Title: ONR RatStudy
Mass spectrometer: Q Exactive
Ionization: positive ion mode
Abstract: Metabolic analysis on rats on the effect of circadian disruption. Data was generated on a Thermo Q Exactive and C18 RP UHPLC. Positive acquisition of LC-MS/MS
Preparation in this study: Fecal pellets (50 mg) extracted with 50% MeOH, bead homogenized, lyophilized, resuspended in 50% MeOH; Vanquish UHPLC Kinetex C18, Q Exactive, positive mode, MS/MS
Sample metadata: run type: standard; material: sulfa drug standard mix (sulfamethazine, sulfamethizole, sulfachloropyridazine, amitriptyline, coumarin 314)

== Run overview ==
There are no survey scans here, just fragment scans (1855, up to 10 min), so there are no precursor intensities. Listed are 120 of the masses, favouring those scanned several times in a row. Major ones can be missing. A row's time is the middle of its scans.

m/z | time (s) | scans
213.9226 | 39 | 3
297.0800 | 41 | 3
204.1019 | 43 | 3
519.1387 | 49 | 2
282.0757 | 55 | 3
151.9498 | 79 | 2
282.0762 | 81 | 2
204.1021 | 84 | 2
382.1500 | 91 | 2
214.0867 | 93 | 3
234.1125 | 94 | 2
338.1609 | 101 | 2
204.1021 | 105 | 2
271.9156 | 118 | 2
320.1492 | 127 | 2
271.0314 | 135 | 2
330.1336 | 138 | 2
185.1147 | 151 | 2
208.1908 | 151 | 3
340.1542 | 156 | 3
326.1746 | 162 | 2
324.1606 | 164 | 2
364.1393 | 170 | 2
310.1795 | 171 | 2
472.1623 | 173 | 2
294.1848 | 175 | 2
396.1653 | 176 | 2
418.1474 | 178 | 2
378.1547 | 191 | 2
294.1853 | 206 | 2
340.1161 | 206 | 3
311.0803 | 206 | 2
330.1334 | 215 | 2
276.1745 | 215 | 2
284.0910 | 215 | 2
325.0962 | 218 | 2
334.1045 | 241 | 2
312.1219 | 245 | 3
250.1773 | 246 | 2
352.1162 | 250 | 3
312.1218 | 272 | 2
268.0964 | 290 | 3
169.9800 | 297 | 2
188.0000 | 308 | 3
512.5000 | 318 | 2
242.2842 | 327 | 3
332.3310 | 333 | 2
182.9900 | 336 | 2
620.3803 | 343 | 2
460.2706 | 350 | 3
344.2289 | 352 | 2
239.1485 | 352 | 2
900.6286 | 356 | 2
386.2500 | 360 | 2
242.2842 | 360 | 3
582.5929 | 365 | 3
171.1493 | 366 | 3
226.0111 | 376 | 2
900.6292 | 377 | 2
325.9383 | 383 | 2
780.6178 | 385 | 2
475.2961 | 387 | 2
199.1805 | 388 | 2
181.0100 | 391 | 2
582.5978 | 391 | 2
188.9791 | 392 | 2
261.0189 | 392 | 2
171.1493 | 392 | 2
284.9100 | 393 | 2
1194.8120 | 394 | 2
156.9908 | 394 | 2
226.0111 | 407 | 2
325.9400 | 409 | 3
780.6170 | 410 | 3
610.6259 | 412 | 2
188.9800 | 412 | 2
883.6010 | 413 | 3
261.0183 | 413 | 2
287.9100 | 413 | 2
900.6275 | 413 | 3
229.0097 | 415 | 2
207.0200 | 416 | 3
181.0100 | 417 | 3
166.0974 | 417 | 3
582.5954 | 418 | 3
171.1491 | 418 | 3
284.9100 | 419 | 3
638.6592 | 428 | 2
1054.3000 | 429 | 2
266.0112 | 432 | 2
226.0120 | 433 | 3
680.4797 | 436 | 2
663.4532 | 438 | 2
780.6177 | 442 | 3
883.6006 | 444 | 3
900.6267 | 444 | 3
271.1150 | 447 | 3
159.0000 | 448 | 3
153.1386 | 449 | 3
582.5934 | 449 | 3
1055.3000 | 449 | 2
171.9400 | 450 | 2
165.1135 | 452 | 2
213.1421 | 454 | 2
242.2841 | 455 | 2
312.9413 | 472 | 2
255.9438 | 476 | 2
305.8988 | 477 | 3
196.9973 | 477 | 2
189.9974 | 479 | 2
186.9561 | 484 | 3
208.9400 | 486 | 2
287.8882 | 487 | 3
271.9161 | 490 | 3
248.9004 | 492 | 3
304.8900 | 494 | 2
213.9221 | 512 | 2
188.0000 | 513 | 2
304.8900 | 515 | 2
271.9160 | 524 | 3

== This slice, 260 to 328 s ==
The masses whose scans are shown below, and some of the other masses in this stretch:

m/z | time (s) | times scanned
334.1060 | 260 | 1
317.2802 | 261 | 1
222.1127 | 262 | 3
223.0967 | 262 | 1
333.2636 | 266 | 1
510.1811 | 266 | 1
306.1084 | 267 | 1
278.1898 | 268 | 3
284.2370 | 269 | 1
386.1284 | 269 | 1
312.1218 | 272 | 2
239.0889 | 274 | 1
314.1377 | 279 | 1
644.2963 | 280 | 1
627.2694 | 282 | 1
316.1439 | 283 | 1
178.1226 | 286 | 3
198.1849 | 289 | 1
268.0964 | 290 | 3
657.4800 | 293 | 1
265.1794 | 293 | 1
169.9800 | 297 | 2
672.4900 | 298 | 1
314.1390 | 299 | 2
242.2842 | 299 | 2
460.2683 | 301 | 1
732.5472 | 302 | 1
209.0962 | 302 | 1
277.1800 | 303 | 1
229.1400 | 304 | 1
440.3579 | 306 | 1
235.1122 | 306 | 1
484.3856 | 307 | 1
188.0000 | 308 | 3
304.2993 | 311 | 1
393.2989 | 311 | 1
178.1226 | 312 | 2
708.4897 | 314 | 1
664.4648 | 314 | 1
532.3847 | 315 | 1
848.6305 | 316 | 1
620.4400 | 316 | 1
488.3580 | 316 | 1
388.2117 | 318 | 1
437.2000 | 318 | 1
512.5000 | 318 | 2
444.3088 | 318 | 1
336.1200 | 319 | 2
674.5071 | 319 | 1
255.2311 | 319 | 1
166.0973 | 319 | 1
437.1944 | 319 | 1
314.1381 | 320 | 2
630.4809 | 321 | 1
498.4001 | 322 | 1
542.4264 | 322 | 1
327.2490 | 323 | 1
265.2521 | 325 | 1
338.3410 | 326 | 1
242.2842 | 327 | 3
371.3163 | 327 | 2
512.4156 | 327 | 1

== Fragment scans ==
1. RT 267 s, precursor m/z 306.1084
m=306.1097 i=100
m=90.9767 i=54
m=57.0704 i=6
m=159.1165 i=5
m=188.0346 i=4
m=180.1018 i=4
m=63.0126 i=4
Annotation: Best formula C15H16FN3OS as [M+H]+; not identified further.
Annotated peaks: 306.1097 precursor; 159.1165 C12H15+; 57.0704 C4H9+

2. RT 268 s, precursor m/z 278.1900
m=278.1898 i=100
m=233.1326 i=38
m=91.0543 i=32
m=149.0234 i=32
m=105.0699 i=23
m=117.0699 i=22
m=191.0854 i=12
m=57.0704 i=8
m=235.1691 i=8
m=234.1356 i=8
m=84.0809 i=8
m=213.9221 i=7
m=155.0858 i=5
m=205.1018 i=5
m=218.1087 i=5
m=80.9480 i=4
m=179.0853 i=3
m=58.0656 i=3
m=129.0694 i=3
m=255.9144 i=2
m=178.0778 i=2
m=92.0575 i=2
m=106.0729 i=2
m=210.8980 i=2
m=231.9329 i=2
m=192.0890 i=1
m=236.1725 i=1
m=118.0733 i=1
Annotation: The ion is C20H24N+. Likely class: Dibenzocycloheptenes.
Annotated peaks: 278.1898 precursor; 233.1326 C18H17+; 205.1018 C16H13+; 191.0854 C15H11+; 179.0853 C14H11+; 155.0858 C12H11+; 129.0694 C10H9+; 117.0699 C9H9+; 105.0699 C8H9+; 91.0543 C7H7+; 84.0809 C5H10N+; 58.0656 C3H8N+; 57.0704 C4H9+

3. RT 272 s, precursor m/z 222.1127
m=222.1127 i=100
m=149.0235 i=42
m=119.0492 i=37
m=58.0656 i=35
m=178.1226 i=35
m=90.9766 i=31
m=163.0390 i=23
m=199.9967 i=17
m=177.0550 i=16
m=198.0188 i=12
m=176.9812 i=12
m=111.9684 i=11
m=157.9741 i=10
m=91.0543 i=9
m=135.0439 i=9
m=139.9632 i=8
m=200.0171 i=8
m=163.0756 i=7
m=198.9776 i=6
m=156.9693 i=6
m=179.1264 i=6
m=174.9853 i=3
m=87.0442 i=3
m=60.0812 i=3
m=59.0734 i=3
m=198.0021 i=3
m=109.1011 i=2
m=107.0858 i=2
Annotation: The ion is C12H16NO3+.
Annotated peaks: 222.1127 precursor; 178.1226 C11H16NO+; 177.0550 C10H9O3+; 163.0756 C10H11O2+; 163.0390 C9H7O3+; 149.0235 C8H5O3+; 135.0439 C8H7O2+; 119.0492 C8H7O+; 109.1011 C8H13+; 107.0858 C8H11+; 91.0543 C7H7+; 87.0442 C4H7O2+; 60.0812 C3H10N+; 58.0656 C3H8N+

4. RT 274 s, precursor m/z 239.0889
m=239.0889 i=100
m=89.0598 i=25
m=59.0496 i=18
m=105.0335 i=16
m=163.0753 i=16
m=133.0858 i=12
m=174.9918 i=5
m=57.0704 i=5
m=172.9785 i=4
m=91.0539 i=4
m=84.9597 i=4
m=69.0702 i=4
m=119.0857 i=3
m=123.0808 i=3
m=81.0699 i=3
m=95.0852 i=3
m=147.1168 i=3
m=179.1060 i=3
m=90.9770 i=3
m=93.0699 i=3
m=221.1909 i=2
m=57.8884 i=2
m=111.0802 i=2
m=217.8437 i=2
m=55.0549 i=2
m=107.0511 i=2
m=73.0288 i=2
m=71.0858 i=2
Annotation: The ion is C10H16NaO5+. Another ion of the same compound would help confirm this.
Annotated peaks: 239.0889 precursor; 163.0753 C10H11O2+; 133.0858 C6H13O3+; 123.0808 C8H11O+; 119.0857 C9H11+; 111.0802 C7H11O+; 105.0335 C7H5O+; 95.0852 C7H11+; 93.0699 C7H9+; 91.0539 C7H7+; 89.0598 C4H9O2+; 81.0699 C6H9+; 73.0288 C3H5O2+; 71.0858 C5H11+; 69.0702 C5H9+; 59.0496 C3H7O+; 57.0704 C4H9+; 55.0549 C4H7+

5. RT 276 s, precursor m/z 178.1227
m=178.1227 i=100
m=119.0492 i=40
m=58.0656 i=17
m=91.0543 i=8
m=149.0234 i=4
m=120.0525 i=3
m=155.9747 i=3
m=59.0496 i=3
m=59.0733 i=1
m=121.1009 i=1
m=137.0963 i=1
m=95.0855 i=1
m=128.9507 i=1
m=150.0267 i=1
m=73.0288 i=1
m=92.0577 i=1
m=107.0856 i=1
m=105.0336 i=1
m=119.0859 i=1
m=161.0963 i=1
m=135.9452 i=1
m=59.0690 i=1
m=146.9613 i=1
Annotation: The ion is C11H16NO+.
Annotated peaks: 178.1227 precursor; 119.0492 C8H7O+; 91.0543 C7H7+; 59.0496 C3H7O+; 58.0656 C3H8N+
Structure candidates for C11H16NO [M]+, most likely first: (3-formylphenyl)methyl-trimethylazanium, C[N+](C)(C)Cc1cccc(C=O)c1, p=0.15; (2-formylphenyl)methyl-trimethylazanium, C[N+](C)(C)Cc1ccccc1C=O, p=0.15; trimethyl(phenacyl)azanium, C[N+](C)(C)CC(=O)c1ccccc1, p=0.15; (4-formylphenyl)methyl-trimethylazanium, C[N+](C)(C)Cc1ccc(C=O)cc1, p=0.04; other, p=0.51

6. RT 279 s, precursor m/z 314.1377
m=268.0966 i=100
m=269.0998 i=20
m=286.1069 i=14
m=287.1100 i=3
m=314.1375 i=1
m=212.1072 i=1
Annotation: [M+H]+ of C18H19NO4: Coumarin 314, CCOC(=O)c1cc2cc3c4c(c2oc1=O)CCCN4CCC3. Likely class: Coumarins and derivatives.
Annotated peaks: 314.1375 precursor; 286.1069 C16H16NO4+; 268.0966 C16H14NO3+
Structure candidates for C18H19NO4 [M+H]+, most likely first: Coumarin 314, CCOC(=O)c1cc2cc3c4c(c2oc1=O)CCCN4CCC3, p=0.93; other, p=0.07

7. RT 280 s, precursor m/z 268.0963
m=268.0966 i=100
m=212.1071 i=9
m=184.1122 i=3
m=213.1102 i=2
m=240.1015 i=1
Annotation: The ion is C16H14NO3+. Likely class: Coumarins and derivatives.
Annotated peaks: 268.0966 precursor; 240.1015 C15H14NO2+; 212.1071 C14H14NO+; 184.1122 C13H14N+

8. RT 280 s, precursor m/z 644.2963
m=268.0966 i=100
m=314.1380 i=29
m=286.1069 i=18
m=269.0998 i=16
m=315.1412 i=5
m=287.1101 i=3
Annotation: Tentatively Coumarin 314, CCOC(=O)c1cc2cc3c4c(c2oc1=O)CCCN4CCC3 (C18H19NO4, [2M+NH4]+). Another ion of the same compound would help confirm this.
Annotated peaks: 314.1380 C18H20NO4+; 286.1069 C16H16NO4+; 268.0966 C16H14NO3+

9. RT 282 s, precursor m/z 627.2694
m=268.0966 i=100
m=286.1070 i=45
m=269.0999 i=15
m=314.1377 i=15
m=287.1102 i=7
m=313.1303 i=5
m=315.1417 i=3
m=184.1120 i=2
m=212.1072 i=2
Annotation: Appears at about the same time as scan 8, and the two masses fit one molecule, C18H19NO4, as [2M+NH4]+ there and [2M+H]+ here. That would make the ion C36H39N2O8+.
Annotated peaks: 314.1377 C18H20NO4+; 286.1070 C16H16NO4+; 268.0966 C16H14NO3+

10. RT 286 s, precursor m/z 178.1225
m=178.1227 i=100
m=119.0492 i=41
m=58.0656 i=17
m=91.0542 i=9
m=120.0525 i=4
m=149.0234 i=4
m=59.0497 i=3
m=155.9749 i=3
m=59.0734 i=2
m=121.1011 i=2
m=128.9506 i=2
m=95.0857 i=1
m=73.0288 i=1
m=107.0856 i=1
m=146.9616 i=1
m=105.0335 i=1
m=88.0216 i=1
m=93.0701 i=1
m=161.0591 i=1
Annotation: The ion is C11H16NO+.
Annotated peaks: 178.1227 precursor; 119.0492 C8H7O+; 91.0542 C7H7+; 59.0497 C3H7O+; 58.0656 C3H8N+
Structure candidates for C11H16NO [M]+, most likely first: (3-formylphenyl)methyl-trimethylazanium, C[N+](C)(C)Cc1cccc(C=O)c1, p=0.31; (2-formylphenyl)methyl-trimethylazanium, C[N+](C)(C)Cc1ccccc1C=O, p=0.27; trimethyl(phenacyl)azanium, C[N+](C)(C)CC(=O)c1ccccc1, p=0.16; (4-formylphenyl)methyl-trimethylazanium, C[N+](C)(C)Cc1ccc(C=O)cc1, p=0.04; other, p=0.22

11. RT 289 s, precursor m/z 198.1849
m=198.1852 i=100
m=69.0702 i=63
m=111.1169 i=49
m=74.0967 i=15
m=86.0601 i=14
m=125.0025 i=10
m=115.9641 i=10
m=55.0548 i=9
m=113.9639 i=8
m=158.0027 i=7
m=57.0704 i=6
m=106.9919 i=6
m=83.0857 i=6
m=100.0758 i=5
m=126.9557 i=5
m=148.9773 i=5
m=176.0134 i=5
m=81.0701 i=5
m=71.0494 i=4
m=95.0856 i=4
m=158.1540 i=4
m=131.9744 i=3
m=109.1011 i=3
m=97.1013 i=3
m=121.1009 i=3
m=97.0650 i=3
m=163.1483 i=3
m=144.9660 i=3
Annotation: The ion is C12H24NO+.
Annotated peaks: 198.1852 precursor; 163.1483 C12H19+; 158.1540 C9H20NO+; 121.1009 C9H13+; 111.1169 C8H15+; 109.1011 C8H13+; 100.0758 C5H10NO+; 97.1013 C7H13+; 97.0650 C6H9O+; 95.0856 C7H11+; 86.0601 C4H8NO+; 83.0857 C6H11+; 81.0701 C6H9+; 74.0967 C4H12N+; 71.0494 C4H7O+; 69.0702 C5H9+; 57.0704 C4H9+; 55.0548 C4H7+

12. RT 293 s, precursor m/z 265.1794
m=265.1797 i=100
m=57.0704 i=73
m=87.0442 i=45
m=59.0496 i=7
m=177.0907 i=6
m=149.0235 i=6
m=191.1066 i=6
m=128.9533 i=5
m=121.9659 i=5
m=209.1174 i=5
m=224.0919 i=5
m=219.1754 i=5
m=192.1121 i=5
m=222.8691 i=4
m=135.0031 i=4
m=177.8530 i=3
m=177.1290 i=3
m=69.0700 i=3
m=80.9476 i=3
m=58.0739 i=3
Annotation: Likely formula C16H24O3 ([M+H]+, ion C16H25O3+).
Annotated peaks: 265.1797 precursor; 219.1754 C15H23O+; 209.1174 C12H17O3+; 191.1066 C12H15O2+; 177.1290 C12H17O+; 177.0907 C11H13O2+; 87.0442 C4H7O2+; 69.0700 C5H9+; 59.0496 C3H7O+; 57.0704 C4H9+

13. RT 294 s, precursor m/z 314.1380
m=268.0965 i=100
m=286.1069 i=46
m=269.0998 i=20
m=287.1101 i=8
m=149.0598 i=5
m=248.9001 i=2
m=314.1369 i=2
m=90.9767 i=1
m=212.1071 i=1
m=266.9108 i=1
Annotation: [M+H]+ of C18H19NO4: Coumarin 314, CCOC(=O)c1cc2cc3c4c(c2oc1=O)CCCN4CCC3. Likely class: Coumarins and derivatives.
Annotated peaks: 314.1369 precursor; 286.1069 C16H16NO4+; 268.0965 C16H14NO3+; 149.0598 C9H9O2+
Structure candidates for C18H19NO4 [M+H]+, most likely first: Coumarin 314, CCOC(=O)c1cc2cc3c4c(c2oc1=O)CCCN4CCC3, p=0.95; other, p=0.05

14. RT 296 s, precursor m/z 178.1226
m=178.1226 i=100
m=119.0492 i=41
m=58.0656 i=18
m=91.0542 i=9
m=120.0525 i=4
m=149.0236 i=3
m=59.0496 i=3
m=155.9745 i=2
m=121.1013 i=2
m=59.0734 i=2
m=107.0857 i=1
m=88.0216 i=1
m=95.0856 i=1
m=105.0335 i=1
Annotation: The ion is C11H16NO+. Likely class: Benzene and substituted derivatives.
Annotated peaks: 178.1226 precursor; 121.1013 C9H13+; 119.0492 C8H7O+; 91.0542 C7H7+; 59.0496 C3H7O+; 58.0656 C3H8N+
Structure candidates for C11H16NO [M]+, most likely first: (3-formylphenyl)methyl-trimethylazanium, C[N+](C)(C)Cc1cccc(C=O)c1, p=0.31; (2-formylphenyl)methyl-trimethylazanium, C[N+](C)(C)Cc1ccccc1C=O, p=0.27; trimethyl(phenacyl)azanium, C[N+](C)(C)CC(=O)c1ccccc1, p=0.16; (4-formylphenyl)methyl-trimethylazanium, C[N+](C)(C)Cc1ccc(C=O)cc1, p=0.04; other, p=0.22

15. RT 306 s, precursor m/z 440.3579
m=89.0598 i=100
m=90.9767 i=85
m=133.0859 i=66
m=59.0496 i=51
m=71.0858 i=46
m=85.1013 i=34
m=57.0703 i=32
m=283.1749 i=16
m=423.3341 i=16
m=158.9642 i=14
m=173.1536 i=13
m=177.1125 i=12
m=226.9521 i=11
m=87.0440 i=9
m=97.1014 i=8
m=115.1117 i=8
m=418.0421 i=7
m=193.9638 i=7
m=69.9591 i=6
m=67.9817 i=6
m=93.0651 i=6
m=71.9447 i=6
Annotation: Likely formula C22H46O7 ([M+NH4]+, ion C22H50NO7+). Likely class: Organooxygen compounds.
Annotated peaks: 423.3341 C22H47O7+; 283.1749 C12H27O7+; 177.1125 C8H17O4+; 173.1536 C10H21O2+; 133.0859 C6H13O3+; 115.1117 C7H15O+; 97.1014 C7H13+; 89.0598 C4H9O2+; 87.0440 C4H7O2+; 85.1013 C6H13+; 71.0858 C5H11+; 59.0496 C3H7O+; 57.0703 C4H9+
Structure candidates for C22H46O7 [M+NH4]+, most likely first: CCCCCCCCCCOCCOCCOCCOCCOCCOCCO, p=0.44; CC(C)CCCCCCCOCCOCCOCCOCCOCCOCCO, p=0.07; other, p=0.49

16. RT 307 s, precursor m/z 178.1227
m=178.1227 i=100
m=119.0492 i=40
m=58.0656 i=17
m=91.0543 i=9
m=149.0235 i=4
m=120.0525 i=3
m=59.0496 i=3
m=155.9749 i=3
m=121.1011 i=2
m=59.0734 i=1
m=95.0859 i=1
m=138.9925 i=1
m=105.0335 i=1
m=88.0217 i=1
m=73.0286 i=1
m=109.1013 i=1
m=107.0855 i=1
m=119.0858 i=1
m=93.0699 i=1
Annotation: The ion is C11H16NO+.
Annotated peaks: 178.1227 precursor; 119.0492 C8H7O+; 91.0543 C7H7+; 59.0496 C3H7O+; 58.0656 C3H8N+
Structure candidates for C11H16NO [M]+, most likely first: (3-formylphenyl)methyl-trimethylazanium, C[N+](C)(C)Cc1cccc(C=O)c1, p=0.31; (2-formylphenyl)methyl-trimethylazanium, C[N+](C)(C)Cc1ccccc1C=O, p=0.27; trimethyl(phenacyl)azanium, C[N+](C)(C)CC(=O)c1ccccc1, p=0.16; (4-formylphenyl)methyl-trimethylazanium, C[N+](C)(C)Cc1ccc(C=O)cc1, p=0.04; other, p=0.22

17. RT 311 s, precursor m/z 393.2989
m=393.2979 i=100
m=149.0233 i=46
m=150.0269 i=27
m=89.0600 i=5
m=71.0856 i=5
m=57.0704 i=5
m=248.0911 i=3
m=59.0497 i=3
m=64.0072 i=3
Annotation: Likely formula C22H42O4 ([M+Na]+, ion C22H42NaO4+).

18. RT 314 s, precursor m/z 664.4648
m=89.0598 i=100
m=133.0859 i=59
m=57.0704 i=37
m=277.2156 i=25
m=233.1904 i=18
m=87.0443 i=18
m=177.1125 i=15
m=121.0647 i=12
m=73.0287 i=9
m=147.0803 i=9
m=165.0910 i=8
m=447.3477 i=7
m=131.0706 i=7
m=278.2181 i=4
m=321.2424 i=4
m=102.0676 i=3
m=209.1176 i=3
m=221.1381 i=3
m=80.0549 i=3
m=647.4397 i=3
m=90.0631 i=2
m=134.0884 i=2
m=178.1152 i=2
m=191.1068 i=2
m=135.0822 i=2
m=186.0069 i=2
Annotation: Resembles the [M+NH4]+ spectrum of Nonoxynol-9 (CCCCCCCCCc1ccc(OCCOCCOCCOCCOCCOCCOCCOCCOCCO)cc1, m/z 634.4525); the precursor differs by +CH2O. 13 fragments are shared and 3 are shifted. Likely C34H62O11, observed as [M+NH4]+. The formula is firmer than the structure.
Annotated peaks: 647.4397 C34H63O11+; 321.2424 C20H33O3+; 277.2156 C18H29O2+; 221.1381 C10H21O5+; 209.1176 C12H17O3+; 191.1068 C12H15O2+; 177.1125 C8H17O4+; 165.0910 C10H13O2+; 147.0803 C10H11O+; 133.0859 C6H13O3+; 131.0706 C6H11O3+; 121.0647 C8H9O+; 89.0598 C4H9O2+; 87.0443 C4H7O2+; 57.0704 C4H9+

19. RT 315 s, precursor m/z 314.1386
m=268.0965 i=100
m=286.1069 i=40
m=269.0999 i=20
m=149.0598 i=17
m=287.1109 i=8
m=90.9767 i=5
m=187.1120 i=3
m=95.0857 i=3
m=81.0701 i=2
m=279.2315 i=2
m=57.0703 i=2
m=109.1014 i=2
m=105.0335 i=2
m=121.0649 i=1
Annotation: [M+H]+ of C18H19NO4: Coumarin 314, CCOC(=O)c1cc2cc3c4c(c2oc1=O)CCCN4CCC3. Likely class: Coumarins and derivatives.
Annotated peaks: 286.1069 C16H16NO4+; 268.0965 C16H14NO3+; 149.0598 C9H9O2+
Structure candidates for C18H19NO4 [M+H]+, most likely first: Coumarin 314, CCOC(=O)c1cc2cc3c4c(c2oc1=O)CCCN4CCC3, p=0.95; other, p=0.05

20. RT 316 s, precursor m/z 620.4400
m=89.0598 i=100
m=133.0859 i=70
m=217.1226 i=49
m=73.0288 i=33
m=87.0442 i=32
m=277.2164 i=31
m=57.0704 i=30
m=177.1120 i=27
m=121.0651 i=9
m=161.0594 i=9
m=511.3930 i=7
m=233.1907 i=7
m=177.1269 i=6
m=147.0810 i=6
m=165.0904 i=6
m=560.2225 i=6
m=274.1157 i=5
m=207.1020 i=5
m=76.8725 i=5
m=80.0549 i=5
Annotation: Tentatively CCCCCCCCc1ccc(OCCOCCOCCOCCOCCOCCOCCOCCOCCO)cc1 or a related isomer (C32H58O10, [M+NH4]+).
Annotated peaks: 277.2164 C18H29O2+; 274.1157 C8H20NO9+; 233.1907 C16H25O+; 217.1226 C14H17O2+; 207.1020 C12H15O3+; 177.1269 C12H17O+; 177.1120 C8H17O4+; 165.0904 C10H13O2+; 161.0594 C10H9O2+; 147.0810 C10H11O+; 133.0859 C6H13O3+; 121.0651 C8H9O+; 89.0598 C4H9O2+; 87.0442 C4H7O2+; 73.0288 C3H5O2+; 57.0704 C4H9+

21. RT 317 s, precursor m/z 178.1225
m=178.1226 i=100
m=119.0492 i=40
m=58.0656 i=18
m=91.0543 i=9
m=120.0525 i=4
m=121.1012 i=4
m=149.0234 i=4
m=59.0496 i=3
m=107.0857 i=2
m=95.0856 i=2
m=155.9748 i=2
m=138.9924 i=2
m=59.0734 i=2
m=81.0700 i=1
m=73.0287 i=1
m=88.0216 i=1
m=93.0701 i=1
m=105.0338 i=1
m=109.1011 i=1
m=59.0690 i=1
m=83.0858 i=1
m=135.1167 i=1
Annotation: The ion is C11H16NO+.
Annotated peaks: 178.1226 precursor; 121.1012 C9H13+; 119.0492 C8H7O+; 107.0857 C8H11+; 95.0856 C7H11+; 91.0543 C7H7+; 59.0496 C3H7O+; 58.0656 C3H8N+
Structure candidates for C11H16NO [M]+, most likely first: (3-formylphenyl)methyl-trimethylazanium, C[N+](C)(C)Cc1cccc(C=O)c1, p=0.31; (2-formylphenyl)methyl-trimethylazanium, C[N+](C)(C)Cc1ccccc1C=O, p=0.27; trimethyl(phenacyl)azanium, C[N+](C)(C)CC(=O)c1ccccc1, p=0.16; (4-formylphenyl)methyl-trimethylazanium, C[N+](C)(C)Cc1ccc(C=O)cc1, p=0.04; other, p=0.22

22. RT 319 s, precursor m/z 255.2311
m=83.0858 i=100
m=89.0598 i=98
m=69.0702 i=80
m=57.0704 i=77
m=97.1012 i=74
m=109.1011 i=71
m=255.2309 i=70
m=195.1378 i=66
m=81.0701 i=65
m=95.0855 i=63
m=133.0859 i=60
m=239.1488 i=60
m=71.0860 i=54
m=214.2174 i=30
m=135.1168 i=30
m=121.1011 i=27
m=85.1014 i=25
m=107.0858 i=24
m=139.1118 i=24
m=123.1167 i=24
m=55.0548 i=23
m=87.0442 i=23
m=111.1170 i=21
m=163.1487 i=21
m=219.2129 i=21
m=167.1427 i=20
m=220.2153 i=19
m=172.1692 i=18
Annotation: Likely formula C16H30O2 ([M+H]+, ion C16H31O2+).
Annotated peaks: 255.2309 precursor; 167.1427 C11H19O+; 139.1118 C9H15O+; 135.1168 C10H15+; 123.1167 C9H15+; 121.1011 C9H13+; 111.1170 C8H15+; 109.1011 C8H13+; 107.0858 C8H11+; 97.1012 C7H13+; 95.0855 C7H11+; 87.0442 C4H7O2+; 85.1014 C6H13+; 83.0858 C6H11+; 81.0701 C6H9+; 71.0860 C5H11+; 69.0702 C5H9+; 57.0704 C4H9+; 55.0548 C4H7+

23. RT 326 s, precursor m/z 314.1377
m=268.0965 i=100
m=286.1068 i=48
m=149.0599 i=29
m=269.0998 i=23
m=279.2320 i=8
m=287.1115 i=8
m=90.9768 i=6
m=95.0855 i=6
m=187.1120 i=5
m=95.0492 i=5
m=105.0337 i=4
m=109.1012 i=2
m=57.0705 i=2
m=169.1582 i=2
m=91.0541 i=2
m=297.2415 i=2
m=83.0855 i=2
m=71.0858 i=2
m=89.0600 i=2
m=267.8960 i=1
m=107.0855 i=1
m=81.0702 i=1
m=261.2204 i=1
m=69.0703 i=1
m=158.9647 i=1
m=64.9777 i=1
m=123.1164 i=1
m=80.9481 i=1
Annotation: [M+H]+ of C18H19NO4: Coumarin 314, CCOC(=O)c1cc2cc3c4c(c2oc1=O)CCCN4CCC3. Likely class: Coumarins and derivatives.
Annotated peaks: 286.1068 C16H16NO4+; 268.0965 C16H14NO3+; 187.1120 C13H15O+; 149.0599 C9H9O2+; 95.0855 C7H11+; 95.0492 C6H7O+
Structure candidates for C18H19NO4 [M+H]+, most likely first: Coumarin 314, CCOC(=O)c1cc2cc3c4c(c2oc1=O)CCCN4CCC3, p=0.94; other, p=0.06

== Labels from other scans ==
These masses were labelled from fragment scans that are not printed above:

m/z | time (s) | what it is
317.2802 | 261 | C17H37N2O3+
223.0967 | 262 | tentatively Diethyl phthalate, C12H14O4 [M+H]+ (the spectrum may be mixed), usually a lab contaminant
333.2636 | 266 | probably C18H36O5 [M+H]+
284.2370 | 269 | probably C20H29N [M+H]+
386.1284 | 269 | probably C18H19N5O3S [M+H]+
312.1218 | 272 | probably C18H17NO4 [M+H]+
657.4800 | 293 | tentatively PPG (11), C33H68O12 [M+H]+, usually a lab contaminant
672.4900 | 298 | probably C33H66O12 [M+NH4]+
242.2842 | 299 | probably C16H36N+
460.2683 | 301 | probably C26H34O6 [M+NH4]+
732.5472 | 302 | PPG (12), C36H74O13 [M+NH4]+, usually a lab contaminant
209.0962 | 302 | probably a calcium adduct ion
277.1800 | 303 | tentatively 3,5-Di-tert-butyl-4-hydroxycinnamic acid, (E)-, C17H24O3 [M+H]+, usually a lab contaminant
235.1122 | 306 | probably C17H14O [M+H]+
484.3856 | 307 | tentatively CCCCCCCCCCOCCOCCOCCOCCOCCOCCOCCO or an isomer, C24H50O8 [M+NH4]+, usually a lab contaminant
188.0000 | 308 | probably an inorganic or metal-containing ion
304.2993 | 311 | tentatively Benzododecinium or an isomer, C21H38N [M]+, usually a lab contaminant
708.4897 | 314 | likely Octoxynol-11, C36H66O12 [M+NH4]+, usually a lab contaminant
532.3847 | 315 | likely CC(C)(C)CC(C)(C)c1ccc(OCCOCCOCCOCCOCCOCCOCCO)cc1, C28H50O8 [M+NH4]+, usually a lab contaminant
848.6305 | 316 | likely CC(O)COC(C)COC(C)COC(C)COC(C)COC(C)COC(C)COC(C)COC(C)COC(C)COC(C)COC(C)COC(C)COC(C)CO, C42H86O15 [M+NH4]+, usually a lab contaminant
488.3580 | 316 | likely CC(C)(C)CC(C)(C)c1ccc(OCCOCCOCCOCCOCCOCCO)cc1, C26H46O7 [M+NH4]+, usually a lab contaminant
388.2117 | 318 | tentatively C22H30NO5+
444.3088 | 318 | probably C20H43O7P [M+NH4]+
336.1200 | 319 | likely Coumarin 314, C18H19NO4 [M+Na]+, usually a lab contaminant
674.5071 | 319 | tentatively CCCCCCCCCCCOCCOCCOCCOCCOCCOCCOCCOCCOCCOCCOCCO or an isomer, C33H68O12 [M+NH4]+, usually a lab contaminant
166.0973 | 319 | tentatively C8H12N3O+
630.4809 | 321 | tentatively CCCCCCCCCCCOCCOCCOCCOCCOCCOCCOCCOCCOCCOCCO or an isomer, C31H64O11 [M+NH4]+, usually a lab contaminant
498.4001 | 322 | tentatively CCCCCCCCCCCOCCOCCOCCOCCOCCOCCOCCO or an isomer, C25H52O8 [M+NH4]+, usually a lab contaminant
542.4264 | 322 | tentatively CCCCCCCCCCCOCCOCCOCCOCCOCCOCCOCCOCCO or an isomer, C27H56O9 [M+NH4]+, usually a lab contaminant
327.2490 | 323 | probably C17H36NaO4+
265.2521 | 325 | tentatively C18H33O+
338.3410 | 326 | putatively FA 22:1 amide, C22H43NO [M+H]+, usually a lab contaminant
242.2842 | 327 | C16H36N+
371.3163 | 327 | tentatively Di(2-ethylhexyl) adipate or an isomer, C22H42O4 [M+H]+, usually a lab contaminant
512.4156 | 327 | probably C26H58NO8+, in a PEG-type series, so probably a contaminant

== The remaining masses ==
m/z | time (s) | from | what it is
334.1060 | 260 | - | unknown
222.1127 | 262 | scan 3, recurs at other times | C12H16NO3+ (perhaps background, or a peak's tail)
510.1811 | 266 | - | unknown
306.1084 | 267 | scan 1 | probably C15H16FN3OS [M+H]+
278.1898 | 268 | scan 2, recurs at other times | C20H24N+ (perhaps background, or a peak's tail)
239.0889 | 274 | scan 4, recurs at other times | probably C10H16NaO5+ (perhaps background, or a peak's tail)
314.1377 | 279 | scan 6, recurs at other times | Coumarin 314, C18H19NO4 [M+H]+, usually a lab contaminant (perhaps background, or a peak's tail)
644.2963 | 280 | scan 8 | tentatively Coumarin 314, C18H19NO4 [2M+NH4]+, usually a lab contaminant
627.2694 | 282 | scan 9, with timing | probably [2M+H]+ of the molecule that gives 644.2963 (tentatively Coumarin 314), usually a lab contaminant
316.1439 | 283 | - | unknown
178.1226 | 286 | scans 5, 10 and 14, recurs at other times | C11H16NO+ (perhaps background, or a peak's tail)
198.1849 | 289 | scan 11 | C12H24NO+
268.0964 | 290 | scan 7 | C16H14NO3+
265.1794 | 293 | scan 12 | probably C16H24O3 [M+H]+
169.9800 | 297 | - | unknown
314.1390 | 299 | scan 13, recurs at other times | Coumarin 314, C18H19NO4 [M+H]+, usually a lab contaminant (perhaps background, or a peak's tail)
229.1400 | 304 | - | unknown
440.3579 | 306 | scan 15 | probably C22H46O7 [M+NH4]+
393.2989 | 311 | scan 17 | probably C22H42O4 [M+Na]+
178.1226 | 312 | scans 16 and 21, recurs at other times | C11H16NO+ (perhaps background, or a peak's tail)
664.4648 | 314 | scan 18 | probably C34H62O11 [M+NH4]+, in a PEG-type series, so probably a contaminant
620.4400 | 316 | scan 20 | tentatively CCCCCCCCc1ccc(OCCOCCOCCOCCOCCOCCOCCOCCOCCO)cc1 or an isomer, C32H58O10 [M+NH4]+, usually a lab contaminant
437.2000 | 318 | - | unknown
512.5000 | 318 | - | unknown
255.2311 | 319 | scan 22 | probably C16H30O2 [M+H]+
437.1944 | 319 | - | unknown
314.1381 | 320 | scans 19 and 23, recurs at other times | Coumarin 314, C18H19NO4 [M+H]+, usually a lab contaminant (perhaps background, or a peak's tail)

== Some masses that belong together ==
- At 280 s, 2 masses probably come from one molecule, tentatively Coumarin 314 (C18H19NO4), usually a lab contaminant: 644.2963 [2M+NH4]+ and 627.2694 [2M+H]+.